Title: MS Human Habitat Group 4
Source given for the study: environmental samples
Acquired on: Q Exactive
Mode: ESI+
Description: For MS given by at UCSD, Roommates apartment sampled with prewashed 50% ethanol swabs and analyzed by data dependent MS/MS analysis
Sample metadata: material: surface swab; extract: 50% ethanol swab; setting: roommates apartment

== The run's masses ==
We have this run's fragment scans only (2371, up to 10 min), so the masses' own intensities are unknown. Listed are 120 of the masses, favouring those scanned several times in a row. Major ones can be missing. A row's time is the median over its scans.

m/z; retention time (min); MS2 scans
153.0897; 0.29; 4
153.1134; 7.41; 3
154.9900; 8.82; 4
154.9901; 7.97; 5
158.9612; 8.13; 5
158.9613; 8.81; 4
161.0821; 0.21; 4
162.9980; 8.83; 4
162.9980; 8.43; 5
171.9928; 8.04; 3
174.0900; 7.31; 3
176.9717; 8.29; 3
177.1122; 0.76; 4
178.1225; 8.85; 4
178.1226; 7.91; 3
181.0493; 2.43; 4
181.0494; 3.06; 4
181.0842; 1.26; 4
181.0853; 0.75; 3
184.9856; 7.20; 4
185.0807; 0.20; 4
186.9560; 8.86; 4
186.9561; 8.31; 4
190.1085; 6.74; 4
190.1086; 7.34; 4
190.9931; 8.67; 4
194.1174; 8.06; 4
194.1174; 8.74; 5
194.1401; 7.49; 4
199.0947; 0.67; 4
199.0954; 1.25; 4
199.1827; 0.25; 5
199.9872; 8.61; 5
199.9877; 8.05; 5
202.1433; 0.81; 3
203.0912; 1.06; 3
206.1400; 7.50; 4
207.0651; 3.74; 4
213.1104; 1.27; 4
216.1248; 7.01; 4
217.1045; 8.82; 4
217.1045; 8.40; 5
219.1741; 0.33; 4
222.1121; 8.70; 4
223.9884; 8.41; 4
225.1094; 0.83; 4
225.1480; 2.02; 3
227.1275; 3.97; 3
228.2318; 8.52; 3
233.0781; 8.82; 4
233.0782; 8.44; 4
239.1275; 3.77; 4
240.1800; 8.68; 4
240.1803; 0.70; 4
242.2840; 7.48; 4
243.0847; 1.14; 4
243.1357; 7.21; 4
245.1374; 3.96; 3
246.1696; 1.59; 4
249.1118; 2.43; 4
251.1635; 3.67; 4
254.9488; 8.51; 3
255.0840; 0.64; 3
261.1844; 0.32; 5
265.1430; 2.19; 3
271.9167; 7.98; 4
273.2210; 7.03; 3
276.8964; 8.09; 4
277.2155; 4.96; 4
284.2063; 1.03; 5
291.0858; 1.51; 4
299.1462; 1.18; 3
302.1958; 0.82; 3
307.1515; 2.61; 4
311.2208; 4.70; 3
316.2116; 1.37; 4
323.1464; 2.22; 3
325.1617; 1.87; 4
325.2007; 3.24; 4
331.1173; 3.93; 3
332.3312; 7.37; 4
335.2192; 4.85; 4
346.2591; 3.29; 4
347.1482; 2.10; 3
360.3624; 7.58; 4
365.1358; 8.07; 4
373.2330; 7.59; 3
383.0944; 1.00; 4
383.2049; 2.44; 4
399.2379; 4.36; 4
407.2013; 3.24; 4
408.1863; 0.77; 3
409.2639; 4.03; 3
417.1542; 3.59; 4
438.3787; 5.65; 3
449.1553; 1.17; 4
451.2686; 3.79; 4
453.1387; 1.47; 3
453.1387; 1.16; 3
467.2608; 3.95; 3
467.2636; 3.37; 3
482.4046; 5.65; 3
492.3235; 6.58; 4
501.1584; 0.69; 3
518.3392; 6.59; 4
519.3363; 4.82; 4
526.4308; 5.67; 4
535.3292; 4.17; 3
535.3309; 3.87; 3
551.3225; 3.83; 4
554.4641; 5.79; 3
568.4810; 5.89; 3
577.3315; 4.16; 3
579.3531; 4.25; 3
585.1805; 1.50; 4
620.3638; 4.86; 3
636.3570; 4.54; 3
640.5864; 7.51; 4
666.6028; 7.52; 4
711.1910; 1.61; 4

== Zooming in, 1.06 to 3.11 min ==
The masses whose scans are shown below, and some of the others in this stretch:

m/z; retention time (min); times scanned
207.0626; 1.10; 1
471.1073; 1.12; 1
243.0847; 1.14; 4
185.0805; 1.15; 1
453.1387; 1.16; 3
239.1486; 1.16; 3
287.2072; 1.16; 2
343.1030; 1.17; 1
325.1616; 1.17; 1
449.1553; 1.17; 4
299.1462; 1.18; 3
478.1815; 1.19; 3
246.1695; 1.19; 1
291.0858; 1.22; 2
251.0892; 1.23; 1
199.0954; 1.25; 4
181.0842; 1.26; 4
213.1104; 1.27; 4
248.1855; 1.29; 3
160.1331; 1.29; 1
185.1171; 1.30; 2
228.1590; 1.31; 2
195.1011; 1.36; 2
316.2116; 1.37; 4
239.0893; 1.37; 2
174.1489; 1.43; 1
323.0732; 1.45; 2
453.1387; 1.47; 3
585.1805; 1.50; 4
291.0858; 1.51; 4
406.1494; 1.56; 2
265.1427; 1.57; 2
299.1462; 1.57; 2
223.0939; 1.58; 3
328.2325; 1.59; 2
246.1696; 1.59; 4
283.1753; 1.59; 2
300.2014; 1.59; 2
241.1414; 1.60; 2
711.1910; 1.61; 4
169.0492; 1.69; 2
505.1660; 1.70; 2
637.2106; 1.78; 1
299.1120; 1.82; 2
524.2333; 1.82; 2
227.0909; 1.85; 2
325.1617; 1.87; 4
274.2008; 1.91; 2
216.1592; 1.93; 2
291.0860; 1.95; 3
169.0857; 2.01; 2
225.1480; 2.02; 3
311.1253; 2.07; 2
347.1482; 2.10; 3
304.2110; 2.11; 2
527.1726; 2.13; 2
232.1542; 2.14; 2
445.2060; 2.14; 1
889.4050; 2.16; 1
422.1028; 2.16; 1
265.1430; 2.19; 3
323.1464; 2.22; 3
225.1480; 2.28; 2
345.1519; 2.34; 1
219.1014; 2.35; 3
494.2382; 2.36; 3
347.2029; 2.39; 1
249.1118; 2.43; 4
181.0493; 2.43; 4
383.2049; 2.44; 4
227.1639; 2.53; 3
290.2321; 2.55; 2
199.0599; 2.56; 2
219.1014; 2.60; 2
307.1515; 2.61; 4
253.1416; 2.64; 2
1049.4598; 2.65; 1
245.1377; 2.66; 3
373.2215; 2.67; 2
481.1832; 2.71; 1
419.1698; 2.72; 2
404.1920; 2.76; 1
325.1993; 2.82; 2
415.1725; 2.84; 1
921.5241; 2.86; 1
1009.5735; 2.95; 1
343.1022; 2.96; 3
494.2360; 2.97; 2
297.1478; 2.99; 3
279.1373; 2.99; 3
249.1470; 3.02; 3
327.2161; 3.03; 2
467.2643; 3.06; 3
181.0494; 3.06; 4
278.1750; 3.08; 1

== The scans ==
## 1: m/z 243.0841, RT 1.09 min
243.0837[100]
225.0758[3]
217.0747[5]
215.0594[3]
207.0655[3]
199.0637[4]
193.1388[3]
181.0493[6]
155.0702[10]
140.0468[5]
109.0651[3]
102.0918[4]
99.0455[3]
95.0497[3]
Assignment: Best ion formula, uncertain: C9H16NaO6+. Another ion of the same compound would help confirm this.

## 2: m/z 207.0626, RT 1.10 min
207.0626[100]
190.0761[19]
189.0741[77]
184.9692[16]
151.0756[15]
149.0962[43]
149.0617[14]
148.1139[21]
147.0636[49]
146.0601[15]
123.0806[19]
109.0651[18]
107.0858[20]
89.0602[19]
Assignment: Composition C9H12NaO4+; not identified further. Another ion of the same compound would help confirm this.

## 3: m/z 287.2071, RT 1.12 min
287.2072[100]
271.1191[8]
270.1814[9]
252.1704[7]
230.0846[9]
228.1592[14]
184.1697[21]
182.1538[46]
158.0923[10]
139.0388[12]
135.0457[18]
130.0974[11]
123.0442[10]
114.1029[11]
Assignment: Best ion formula, uncertain: C13H27N4O3+. Estimated probability 0.57.
Fragment ions: 114.1029 C5H12N3+; 123.0442 C7H7O2+; 130.0974 C5H12N3O+; 139.0388 C7H7O3+; 158.0923 C6H12N3O2+; 182.1538 C11H20NO+; 184.1697 C11H22NO+; 228.1592 C12H22NO3+; 252.1704 C13H22N3O2+; 270.1814 C13H24N3O3+; 287.2072 C13H27N4O3+ precursor

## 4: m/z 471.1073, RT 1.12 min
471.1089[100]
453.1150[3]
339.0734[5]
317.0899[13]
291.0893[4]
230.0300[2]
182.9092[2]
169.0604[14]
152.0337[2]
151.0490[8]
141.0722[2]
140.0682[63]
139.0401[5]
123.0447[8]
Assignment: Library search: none. No formula scored well. By mass alone: 169.0604 C7H9N2O3+, 123.0447 C7H7O2+.

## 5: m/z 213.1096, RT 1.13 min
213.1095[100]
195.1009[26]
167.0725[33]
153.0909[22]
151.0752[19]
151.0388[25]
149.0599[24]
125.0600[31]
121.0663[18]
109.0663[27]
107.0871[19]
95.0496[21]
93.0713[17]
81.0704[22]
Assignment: Best ion formula, uncertain: C9H18NaO4+. The call may need more than this one scan.

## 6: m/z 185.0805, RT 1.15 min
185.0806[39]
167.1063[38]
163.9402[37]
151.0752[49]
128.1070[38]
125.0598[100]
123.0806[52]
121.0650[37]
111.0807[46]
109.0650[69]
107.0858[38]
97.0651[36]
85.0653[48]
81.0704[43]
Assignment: Ion C9H13O4+, likely [M+H]+ of C9H12O4; structure open. Estimated probability 0.76.
Fragment ions: 81.0704 C6H9+; 85.0653 C5H9O+; 97.0651 C6H9O+; 107.0858 C8H11+; 109.0650 C7H9O+; 111.0807 C7H11O+; 121.0650 C8H9O+; 125.0598 C7H9O2+; 185.0806 C9H13O4+ precursor

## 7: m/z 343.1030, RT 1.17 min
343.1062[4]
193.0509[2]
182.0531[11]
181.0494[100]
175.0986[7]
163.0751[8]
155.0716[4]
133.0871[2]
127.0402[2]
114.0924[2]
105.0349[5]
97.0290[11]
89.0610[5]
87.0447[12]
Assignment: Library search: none. No formula scored well. By mass alone: 97.0290 C5H5O2+, 87.0447 C4H7O2+.

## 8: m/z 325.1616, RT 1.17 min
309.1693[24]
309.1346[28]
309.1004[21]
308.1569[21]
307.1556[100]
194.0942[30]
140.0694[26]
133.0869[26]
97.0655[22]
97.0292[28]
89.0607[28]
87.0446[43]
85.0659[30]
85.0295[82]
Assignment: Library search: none. No formula scored well. By mass alone: 97.0655 C6H9O+, 87.0446 C4H7O2+.

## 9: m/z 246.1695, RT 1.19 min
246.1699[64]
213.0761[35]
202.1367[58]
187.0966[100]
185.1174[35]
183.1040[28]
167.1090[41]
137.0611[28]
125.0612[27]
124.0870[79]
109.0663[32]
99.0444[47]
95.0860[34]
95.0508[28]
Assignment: Best ion formula, uncertain: C12H24NO4+.

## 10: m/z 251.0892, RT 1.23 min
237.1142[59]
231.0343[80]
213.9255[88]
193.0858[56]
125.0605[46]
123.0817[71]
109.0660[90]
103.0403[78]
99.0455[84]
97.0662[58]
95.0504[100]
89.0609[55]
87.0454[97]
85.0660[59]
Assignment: Best ion formula, uncertain: C11H16NaO5+. Another ion of the same compound would help confirm this.

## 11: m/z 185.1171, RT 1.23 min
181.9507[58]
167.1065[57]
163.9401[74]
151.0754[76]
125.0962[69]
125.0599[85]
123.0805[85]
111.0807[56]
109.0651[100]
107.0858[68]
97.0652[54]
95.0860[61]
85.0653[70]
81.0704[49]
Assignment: Composition C10H17O3+; not identified further. Estimated probability 0.99.
Fragment ions: 81.0704 C6H9+; 85.0653 C5H9O+; 95.0860 C7H11+; 97.0652 C6H9O+; 107.0858 C8H11+; 109.0651 C7H9O+; 111.0807 C7H11O+; 125.0599 C7H9O2+; 151.0754 C9H11O2+; 167.1065 C10H15O2+

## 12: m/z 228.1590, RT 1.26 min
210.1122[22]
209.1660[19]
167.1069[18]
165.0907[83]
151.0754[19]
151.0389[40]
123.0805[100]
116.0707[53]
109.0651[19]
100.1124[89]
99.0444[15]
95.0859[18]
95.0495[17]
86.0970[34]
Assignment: Composition C12H22NO3+; not identified further. Estimated probability 1.00.
Fragment ions: 95.0495 C6H7O+; 95.0859 C7H11+; 99.0444 C5H7O2+; 109.0651 C7H9O+; 151.0754 C9H11O2+; 165.0907 C10H13O2+; 167.1069 C10H15O2+

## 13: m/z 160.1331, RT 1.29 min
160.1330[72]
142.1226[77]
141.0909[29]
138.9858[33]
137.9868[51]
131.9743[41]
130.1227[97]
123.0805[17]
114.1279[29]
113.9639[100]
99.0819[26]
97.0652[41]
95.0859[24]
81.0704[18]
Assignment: Composition C8H18NO2+; not identified further.

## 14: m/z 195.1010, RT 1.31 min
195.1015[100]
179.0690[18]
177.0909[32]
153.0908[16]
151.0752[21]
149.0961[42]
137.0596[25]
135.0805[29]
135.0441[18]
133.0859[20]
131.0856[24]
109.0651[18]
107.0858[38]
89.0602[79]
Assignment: Composition C11H15O3+; not identified further. Estimated probability 1.00.
Fragment ions: 107.0858 C8H11+; 109.0651 C7H9O+; 131.0856 C10H11+; 135.0441 C8H7O2+; 137.0596 C8H9O2+; 149.0961 C10H13O+; 151.0752 C9H11O2+; 153.0908 C9H13O2+; 177.0909 C11H13O2+; 195.1015 C11H15O3+ precursor

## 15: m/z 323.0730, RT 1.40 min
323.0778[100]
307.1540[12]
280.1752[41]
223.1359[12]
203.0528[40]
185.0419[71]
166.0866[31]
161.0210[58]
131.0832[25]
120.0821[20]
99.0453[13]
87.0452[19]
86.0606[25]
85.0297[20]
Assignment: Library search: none. No formula scored well. Mass differences fit C6H10O5 to 161.0210. By mass alone: 86.0606 C4H8NO+.

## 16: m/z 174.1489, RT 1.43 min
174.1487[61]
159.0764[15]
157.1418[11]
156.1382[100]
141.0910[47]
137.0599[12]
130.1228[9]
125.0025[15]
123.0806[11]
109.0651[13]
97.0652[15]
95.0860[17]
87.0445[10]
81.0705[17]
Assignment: Ion C9H20NO2+, likely [M+H]+ of C9H19NO2; structure open. Estimated probability 0.87.
Fragment ions: 81.0705 C6H9+; 87.0445 C4H7O2+; 95.0860 C7H11+; 97.0652 C6H9O+; 130.1228 C7H16NO+; 156.1382 C9H18NO+; 174.1487 C9H20NO2+ precursor

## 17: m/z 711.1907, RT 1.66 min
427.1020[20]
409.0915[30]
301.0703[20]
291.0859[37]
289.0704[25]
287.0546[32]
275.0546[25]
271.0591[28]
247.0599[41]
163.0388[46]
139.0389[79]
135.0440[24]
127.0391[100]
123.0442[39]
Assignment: Ion C35H35O16+, likely [M+H]+ of C35H34O16; structure open. Estimated probability 0.98. Likely class: Flavonoids.
Candidates for C35H34O16 [M+H]+, with the chance of each: Oc1cc(O)c2c(c1)OC(c1ccc(O)c(O)c1)C(OC1OCC(O)C(O)C1O)C2c1c(O)cc(O)c2c1OC(c1ccc(O)c(O)c1)C(O)C2 (in silico), p=16%; Oc1cc(O)c2c(c1)OC(c1ccc(O)c(O)c1)C(O)C2c1c(OC2OCC(O)C(O)C2O)cc(O)c2c1OC(c1ccc(O)c(O)c1)C(O)C2, p=6%; something else, p=78%
Fragment ions: 123.0442 C7H7O2+; 127.0391 C6H7O3+; 135.0440 C8H7O2+; 139.0389 C7H7O3+; 163.0388 C9H7O3+; 247.0599 C13H11O5+; 271.0591 C15H11O5+; 275.0546 C14H11O6+; 287.0546 C15H11O6+; 289.0704 C15H13O6+; 291.0859 C15H15O6+; 301.0703 C16H13O6+; 409.0915 C22H17O8+; 427.1020 C22H19O9+

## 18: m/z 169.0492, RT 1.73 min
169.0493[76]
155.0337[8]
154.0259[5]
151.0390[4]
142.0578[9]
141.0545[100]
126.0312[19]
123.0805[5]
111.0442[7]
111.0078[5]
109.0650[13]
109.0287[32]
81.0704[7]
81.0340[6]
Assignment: Composition C8H9O4+; not identified further. Estimated probability 1.00.
Fragment ions: 81.0340 C5H5O+; 81.0704 C6H9+; 109.0287 C6H5O2+; 111.0078 C5H3O3+; 111.0442 C6H7O2+; 126.0312 C6H6O3+•; 141.0545 C7H9O3+; 155.0337 C7H7O4+; 169.0493 C8H9O4+ precursor

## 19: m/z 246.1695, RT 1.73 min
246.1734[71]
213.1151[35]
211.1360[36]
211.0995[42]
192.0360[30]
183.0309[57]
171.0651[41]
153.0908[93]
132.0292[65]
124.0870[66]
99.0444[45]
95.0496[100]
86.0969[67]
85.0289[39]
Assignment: Composition C12H24NO4+; not identified further. Estimated probability 0.93.
Fragment ions: 85.0289 C4H5O2+; 95.0496 C6H7O+; 99.0444 C5H7O2+; 153.0908 C9H13O2+

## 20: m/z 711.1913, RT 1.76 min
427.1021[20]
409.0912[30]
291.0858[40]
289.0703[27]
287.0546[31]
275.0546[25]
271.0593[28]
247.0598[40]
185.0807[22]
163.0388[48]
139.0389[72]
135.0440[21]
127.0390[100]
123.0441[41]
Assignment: Ion C35H35O16+, likely [M+H]+ of C35H34O16; structure open. Estimated probability 0.98. Likely class: Flavonoids.
Candidates for C35H34O16 [M+H]+, with the chance of each: Oc1cc(O)c2c(c1)OC(c1ccc(O)c(O)c1)C(OC1OCC(O)C(O)C1O)C2c1c(O)cc(O)c2c1OC(c1ccc(O)c(O)c1)C(O)C2 (in silico), p=16%; Oc1cc(O)c2c(c1)OC(c1ccc(O)c(O)c1)C(O)C2c1c(OC2OCC(O)C(O)C2O)cc(O)c2c1OC(c1ccc(O)c(O)c1)C(O)C2, p=6%; something else, p=78%
Fragment ions: 123.0441 C7H7O2+; 127.0390 C6H7O3+; 135.0440 C8H7O2+; 139.0389 C7H7O3+; 163.0388 C9H7O3+; 185.0807 C9H13O4+; 247.0598 C13H11O5+; 271.0593 C15H11O5+; 275.0546 C14H11O6+; 287.0546 C15H11O6+; 289.0703 C15H13O6+; 291.0858 C15H15O6+; 409.0912 C22H17O8+; 427.1021 C22H19O9+

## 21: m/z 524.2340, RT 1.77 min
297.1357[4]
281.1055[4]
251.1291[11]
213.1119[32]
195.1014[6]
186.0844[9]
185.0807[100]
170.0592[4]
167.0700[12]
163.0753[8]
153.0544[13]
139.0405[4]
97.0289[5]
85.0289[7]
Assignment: Ion C22H38NO13+, likely [M+NH4]+ of C22H34O13; structure open. Estimated probability 0.97.
Fragment ions: 85.0289 C4H5O2+; 97.0289 C5H5O2+; 153.0544 C8H9O3+; 163.0753 C10H11O2+; 167.0700 C9H11O3+; 185.0807 C9H13O4+; 195.1014 C11H15O3+; 213.1119 C11H17O4+

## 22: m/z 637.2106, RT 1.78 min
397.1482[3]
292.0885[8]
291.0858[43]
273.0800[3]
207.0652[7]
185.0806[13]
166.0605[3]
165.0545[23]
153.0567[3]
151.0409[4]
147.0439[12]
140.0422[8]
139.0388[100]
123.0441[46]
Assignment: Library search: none. No formula scored well. By mass alone: 139.0388 C7H7O3+, 123.0441 C7H7O2+.

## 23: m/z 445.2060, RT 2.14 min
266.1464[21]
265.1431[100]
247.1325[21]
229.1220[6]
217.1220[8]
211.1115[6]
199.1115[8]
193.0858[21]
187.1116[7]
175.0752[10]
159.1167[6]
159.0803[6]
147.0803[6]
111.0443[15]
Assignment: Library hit: CC(C=CC1(O)C2(C)COC1(C)CC(OC1OC(CO)C(O)C(O)C1O)C2)=CC(=O)O; C21H32O10; [M+H]+. Regioisomers cannot be ruled out by MS2. (Prenol lipids).
Fragment ions: 111.0443 C6H7O2+; 147.0803 C10H11O+; 159.0803 C11H11O+; 159.1167 C12H15+; 175.0752 C11H11O2+; 187.1116 C13H15O+; 193.0858 C11H13O3+; 199.1115 C14H15O+; 211.1115 C15H15O+; 217.1220 C14H17O2+; 229.1220 C15H17O2+; 247.1325 C15H19O3+; 265.1431 C15H21O4+

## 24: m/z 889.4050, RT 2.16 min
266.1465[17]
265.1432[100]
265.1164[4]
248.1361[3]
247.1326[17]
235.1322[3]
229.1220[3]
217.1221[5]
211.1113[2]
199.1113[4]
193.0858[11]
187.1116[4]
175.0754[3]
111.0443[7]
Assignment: Appears at about the same time as scan 23, and the two masses fit one molecule, C21H32O10, as [M+H]+ there and [2M+H]+ here. Without that clue: Tentatively dihydrophaseic acid 4-O-glucoside, CC(C=CC1(O)C2(C)COC1(C)CC(OC1OC(CO)C(O)C(O)C1O)C2)=CC(=O)O or a related isomer (C21H32O10, [2M+H]+). Estimated probability 0.62. Likely class: Prenol lipids. Another ion of the same compound would help confirm this.
Fragment ions: 111.0443 C6H7O2+; 193.0858 C11H13O3+; 217.1221 C14H17O2+; 247.1326 C15H19O3+; 265.1432 C15H21O4+

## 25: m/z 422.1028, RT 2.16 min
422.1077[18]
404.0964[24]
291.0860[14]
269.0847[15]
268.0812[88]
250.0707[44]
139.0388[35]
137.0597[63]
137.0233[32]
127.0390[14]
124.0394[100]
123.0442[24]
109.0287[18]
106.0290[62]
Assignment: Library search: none. Ranked ion formulas (unconfirmed): C23H17FNO6+, score 0.50. By mass alone: 139.0388 C7H7O3+, 127.0390 C6H7O3+, 124.0394 C6H6NO2+, 123.0442 C7H7O2+, 109.0287 C6H5O2+.

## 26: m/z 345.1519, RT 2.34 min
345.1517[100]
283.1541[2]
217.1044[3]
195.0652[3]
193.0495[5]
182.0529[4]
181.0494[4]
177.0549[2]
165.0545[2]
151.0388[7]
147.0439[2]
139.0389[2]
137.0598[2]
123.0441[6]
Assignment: Reads as calcium adduct ion (CaC14H29N2O3S+). Estimated probability 0.60.

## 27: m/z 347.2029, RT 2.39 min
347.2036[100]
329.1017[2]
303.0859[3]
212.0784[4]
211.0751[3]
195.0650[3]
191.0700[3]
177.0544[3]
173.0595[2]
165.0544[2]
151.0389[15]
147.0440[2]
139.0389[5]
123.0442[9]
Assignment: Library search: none. No formula scored well. By mass alone: 139.0389 C7H7O3+, 123.0442 C7H7O2+.

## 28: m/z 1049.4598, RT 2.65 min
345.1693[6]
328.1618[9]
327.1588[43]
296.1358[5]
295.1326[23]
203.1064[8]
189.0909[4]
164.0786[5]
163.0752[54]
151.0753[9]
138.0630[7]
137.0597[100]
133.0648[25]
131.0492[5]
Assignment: Best ion formula, uncertain: C52H73O22+. Estimated probability 0.89.
Fragment ions: 131.0492 C9H7O+; 133.0648 C9H9O+; 137.0597 C8H9O2+; 151.0753 C9H11O2+; 163.0752 C10H11O2+; 189.0909 C12H13O2+; 203.1064 C13H15O2+; 295.1326 C19H19O3+; 327.1588 C20H23O4+; 345.1693 C20H25O5+

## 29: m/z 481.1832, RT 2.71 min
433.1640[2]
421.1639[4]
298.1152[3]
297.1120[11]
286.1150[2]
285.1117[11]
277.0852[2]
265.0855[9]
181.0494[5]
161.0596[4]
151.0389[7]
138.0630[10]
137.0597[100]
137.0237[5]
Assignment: Ion C27H29O8+, likely [M+H]+ of C27H28O8; structure open. Estimated probability 0.77.
Fragment ions: 137.0237 C7H5O3+; 137.0597 C8H9O2+; 151.0389 C8H7O3+; 181.0494 C9H9O4+; 265.0855 C17H13O3+; 285.1117 C17H17O4+; 297.1120 C18H17O4+

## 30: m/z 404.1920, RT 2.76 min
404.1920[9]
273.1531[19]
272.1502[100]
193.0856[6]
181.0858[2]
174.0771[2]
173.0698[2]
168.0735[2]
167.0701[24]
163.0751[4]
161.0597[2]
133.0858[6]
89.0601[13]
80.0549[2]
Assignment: Ion C19H26N5O5+, likely [M+H]+ of C19H25N5O5; structure open. Estimated probability 0.85.
Candidates for C19H25N5O5 [M+H]+, with the chance of each: CCCCCC(=O)Cc1cnc2c3ncn(C4OC(CO)C(O)C4O)c3ncn12 (in silico), p=18%; Nc1nc(C#CCCCC2(O)CCC2)nc2c1ncn2C1OC(CO)C(O)C1O, p=3%; something else, p=79%
Fragment ions: 163.0751 C10H11O2+; 167.0701 C9H11O3+; 193.0856 C11H13O3+; 272.1502 C14H18N5O+; 404.1920 C19H26N5O5+ precursor

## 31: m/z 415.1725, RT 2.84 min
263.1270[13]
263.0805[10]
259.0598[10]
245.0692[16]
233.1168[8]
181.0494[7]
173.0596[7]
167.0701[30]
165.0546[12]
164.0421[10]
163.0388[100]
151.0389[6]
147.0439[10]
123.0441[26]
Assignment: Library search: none. No formula scored well. By mass alone: 123.0441 C7H7O2+.

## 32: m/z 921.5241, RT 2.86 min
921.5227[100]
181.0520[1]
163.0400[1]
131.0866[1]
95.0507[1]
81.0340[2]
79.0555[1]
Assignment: Likely OCCOCCOCCOCCOCCOCCOCCOCCOCCOCCOCCOCCOCCOCCOCCOCCOCCOCCOCCOCCO (C40H82O21, [M+Na]+). Estimated probability 0.72. Likely class: Organooxygen compounds. Another ion of the same compound would help confirm this.
Fragment ions: 81.0340 C5H5O+; 131.0866 C10H11+; 163.0400 C9H7O3+; 921.5227 C40H82NaO21+ precursor

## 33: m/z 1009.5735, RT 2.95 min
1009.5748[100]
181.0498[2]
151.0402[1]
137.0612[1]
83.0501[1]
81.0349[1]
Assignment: Best ion formula, uncertain: C44H90NaO23+. Another ion of the same compound would help confirm this.

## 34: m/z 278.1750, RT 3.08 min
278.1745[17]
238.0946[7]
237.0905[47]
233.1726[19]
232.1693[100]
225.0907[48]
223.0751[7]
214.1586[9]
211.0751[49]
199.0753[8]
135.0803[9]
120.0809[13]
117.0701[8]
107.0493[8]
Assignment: Ion C16H24NO3+, likely [M+H]+ of C16H23NO3; structure open. Some main peaks are unassigned, so the spectrum may be mixed.

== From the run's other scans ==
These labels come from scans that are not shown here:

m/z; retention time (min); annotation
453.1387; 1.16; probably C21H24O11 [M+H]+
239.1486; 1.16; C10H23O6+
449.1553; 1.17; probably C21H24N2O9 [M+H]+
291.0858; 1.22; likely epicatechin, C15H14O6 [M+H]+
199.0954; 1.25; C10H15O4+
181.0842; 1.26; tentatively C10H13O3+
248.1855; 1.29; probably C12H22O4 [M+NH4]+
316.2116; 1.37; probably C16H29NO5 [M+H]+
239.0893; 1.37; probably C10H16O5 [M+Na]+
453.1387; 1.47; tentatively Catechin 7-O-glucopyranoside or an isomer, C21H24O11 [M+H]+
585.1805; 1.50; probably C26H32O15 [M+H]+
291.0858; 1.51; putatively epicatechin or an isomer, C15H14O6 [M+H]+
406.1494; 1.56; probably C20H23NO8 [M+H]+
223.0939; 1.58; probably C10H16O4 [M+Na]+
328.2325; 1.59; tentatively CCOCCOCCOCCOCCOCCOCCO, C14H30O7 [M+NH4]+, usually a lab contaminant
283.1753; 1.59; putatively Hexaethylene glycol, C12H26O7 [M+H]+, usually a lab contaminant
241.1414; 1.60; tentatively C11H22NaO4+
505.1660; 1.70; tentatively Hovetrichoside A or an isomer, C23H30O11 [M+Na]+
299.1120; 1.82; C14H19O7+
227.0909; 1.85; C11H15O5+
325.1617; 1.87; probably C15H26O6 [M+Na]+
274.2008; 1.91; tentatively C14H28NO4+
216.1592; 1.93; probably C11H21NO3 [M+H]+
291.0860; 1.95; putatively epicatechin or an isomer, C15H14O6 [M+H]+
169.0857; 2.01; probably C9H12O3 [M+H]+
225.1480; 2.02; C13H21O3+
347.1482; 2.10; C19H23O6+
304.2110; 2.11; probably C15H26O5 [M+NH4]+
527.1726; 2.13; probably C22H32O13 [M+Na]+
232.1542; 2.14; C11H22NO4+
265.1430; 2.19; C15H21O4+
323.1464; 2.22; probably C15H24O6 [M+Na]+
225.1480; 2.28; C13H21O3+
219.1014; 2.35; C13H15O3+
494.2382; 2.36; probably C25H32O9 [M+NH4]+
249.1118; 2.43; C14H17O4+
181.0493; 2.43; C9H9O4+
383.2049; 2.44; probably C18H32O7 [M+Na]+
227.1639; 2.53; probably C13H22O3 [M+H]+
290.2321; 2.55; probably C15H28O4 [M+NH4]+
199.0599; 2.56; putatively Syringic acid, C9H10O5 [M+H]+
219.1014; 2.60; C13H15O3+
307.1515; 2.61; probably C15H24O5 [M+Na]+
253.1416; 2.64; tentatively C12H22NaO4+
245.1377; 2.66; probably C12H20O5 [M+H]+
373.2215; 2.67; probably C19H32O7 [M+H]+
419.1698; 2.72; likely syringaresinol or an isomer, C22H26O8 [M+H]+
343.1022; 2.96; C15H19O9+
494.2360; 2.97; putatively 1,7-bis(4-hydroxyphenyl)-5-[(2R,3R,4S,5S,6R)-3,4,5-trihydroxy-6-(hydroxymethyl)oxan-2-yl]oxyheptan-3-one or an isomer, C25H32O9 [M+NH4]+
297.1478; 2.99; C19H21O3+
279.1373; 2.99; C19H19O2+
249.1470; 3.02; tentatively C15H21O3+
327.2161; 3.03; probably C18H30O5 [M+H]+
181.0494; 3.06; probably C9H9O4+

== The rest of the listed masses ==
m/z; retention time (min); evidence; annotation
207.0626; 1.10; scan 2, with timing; probably [M+Na]+ of the molecule that gives 185.0805 (C9H12O4)
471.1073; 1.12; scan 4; not assigned
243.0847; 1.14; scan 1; tentatively C9H16NaO6+
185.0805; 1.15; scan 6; probably C9H12O4 [M+H]+
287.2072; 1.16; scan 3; tentatively C13H27N4O3+
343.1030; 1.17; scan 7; not assigned
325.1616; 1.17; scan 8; not assigned
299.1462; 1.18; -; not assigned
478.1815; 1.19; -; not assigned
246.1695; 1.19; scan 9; tentatively C12H24NO4+
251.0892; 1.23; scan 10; tentatively C11H16NaO5+
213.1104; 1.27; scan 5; tentatively C9H18NaO4+
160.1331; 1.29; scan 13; probably C8H18NO2+
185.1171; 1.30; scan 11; C10H17O3+
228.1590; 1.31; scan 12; C12H22NO3+
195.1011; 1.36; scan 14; C11H15O3+
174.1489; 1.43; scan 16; probably C9H19NO2 [M+H]+
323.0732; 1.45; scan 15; not assigned
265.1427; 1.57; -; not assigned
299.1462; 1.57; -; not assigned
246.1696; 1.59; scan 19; C12H24NO4+
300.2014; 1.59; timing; probably [M+NH4]+ of the molecule that gives 283.1753 (putatively Hexaethylene glycol), usually a lab contaminant
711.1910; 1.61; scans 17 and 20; probably C35H34O16 [M+H]+
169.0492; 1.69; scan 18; C8H9O4+
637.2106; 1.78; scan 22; not assigned
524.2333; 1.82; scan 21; probably C22H34O13 [M+NH4]+
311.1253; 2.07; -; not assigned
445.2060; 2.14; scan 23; putatively CC(C=CC1(O)C2(C)COC1(C)CC(OC1OC(CO)C(O)C(O)C1O)C2)=CC(=O)O or an isomer, C21H32O10 [M+H]+
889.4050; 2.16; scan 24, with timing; tentatively dihydrophaseic acid 4-O-glucoside or an isomer, C21H32O10 [2M+H]+, though it may just be [2M+H]+ of the molecule that gives 445.2060 (C21H32O10)
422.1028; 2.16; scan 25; not assigned
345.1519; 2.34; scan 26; probably a calcium adduct ion
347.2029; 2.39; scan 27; not assigned
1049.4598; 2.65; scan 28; tentatively C52H73O22+
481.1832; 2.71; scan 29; probably C27H28O8 [M+H]+
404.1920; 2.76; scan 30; probably C19H25N5O5 [M+H]+
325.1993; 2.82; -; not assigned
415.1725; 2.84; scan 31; not assigned
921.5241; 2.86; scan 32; likely OCCOCCOCCOCCOCCOCCOCCOCCOCCOCCOCCOCCOCCOCCOCCOCCOCCOCCOCCOCCO, C40H82O21 [M+Na]+, usually a lab contaminant
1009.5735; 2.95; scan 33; tentatively C44H90NaO23+
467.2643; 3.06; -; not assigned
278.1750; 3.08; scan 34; probably C16H23NO3 [M+H]+ (the spectrum may be mixed)

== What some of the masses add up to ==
- At 1.15 min, 2 masses probably come from one molecule, C9H12O4: 185.0805 [M+H]+ and 207.0626 [M+Na]+.
- At 1.59 min, 2 masses probably come from one molecule, putatively Hexaethylene glycol (C12H26O7), usually a lab contaminant: 283.1753 [M+H]+ and 300.2014 [M+NH4]+.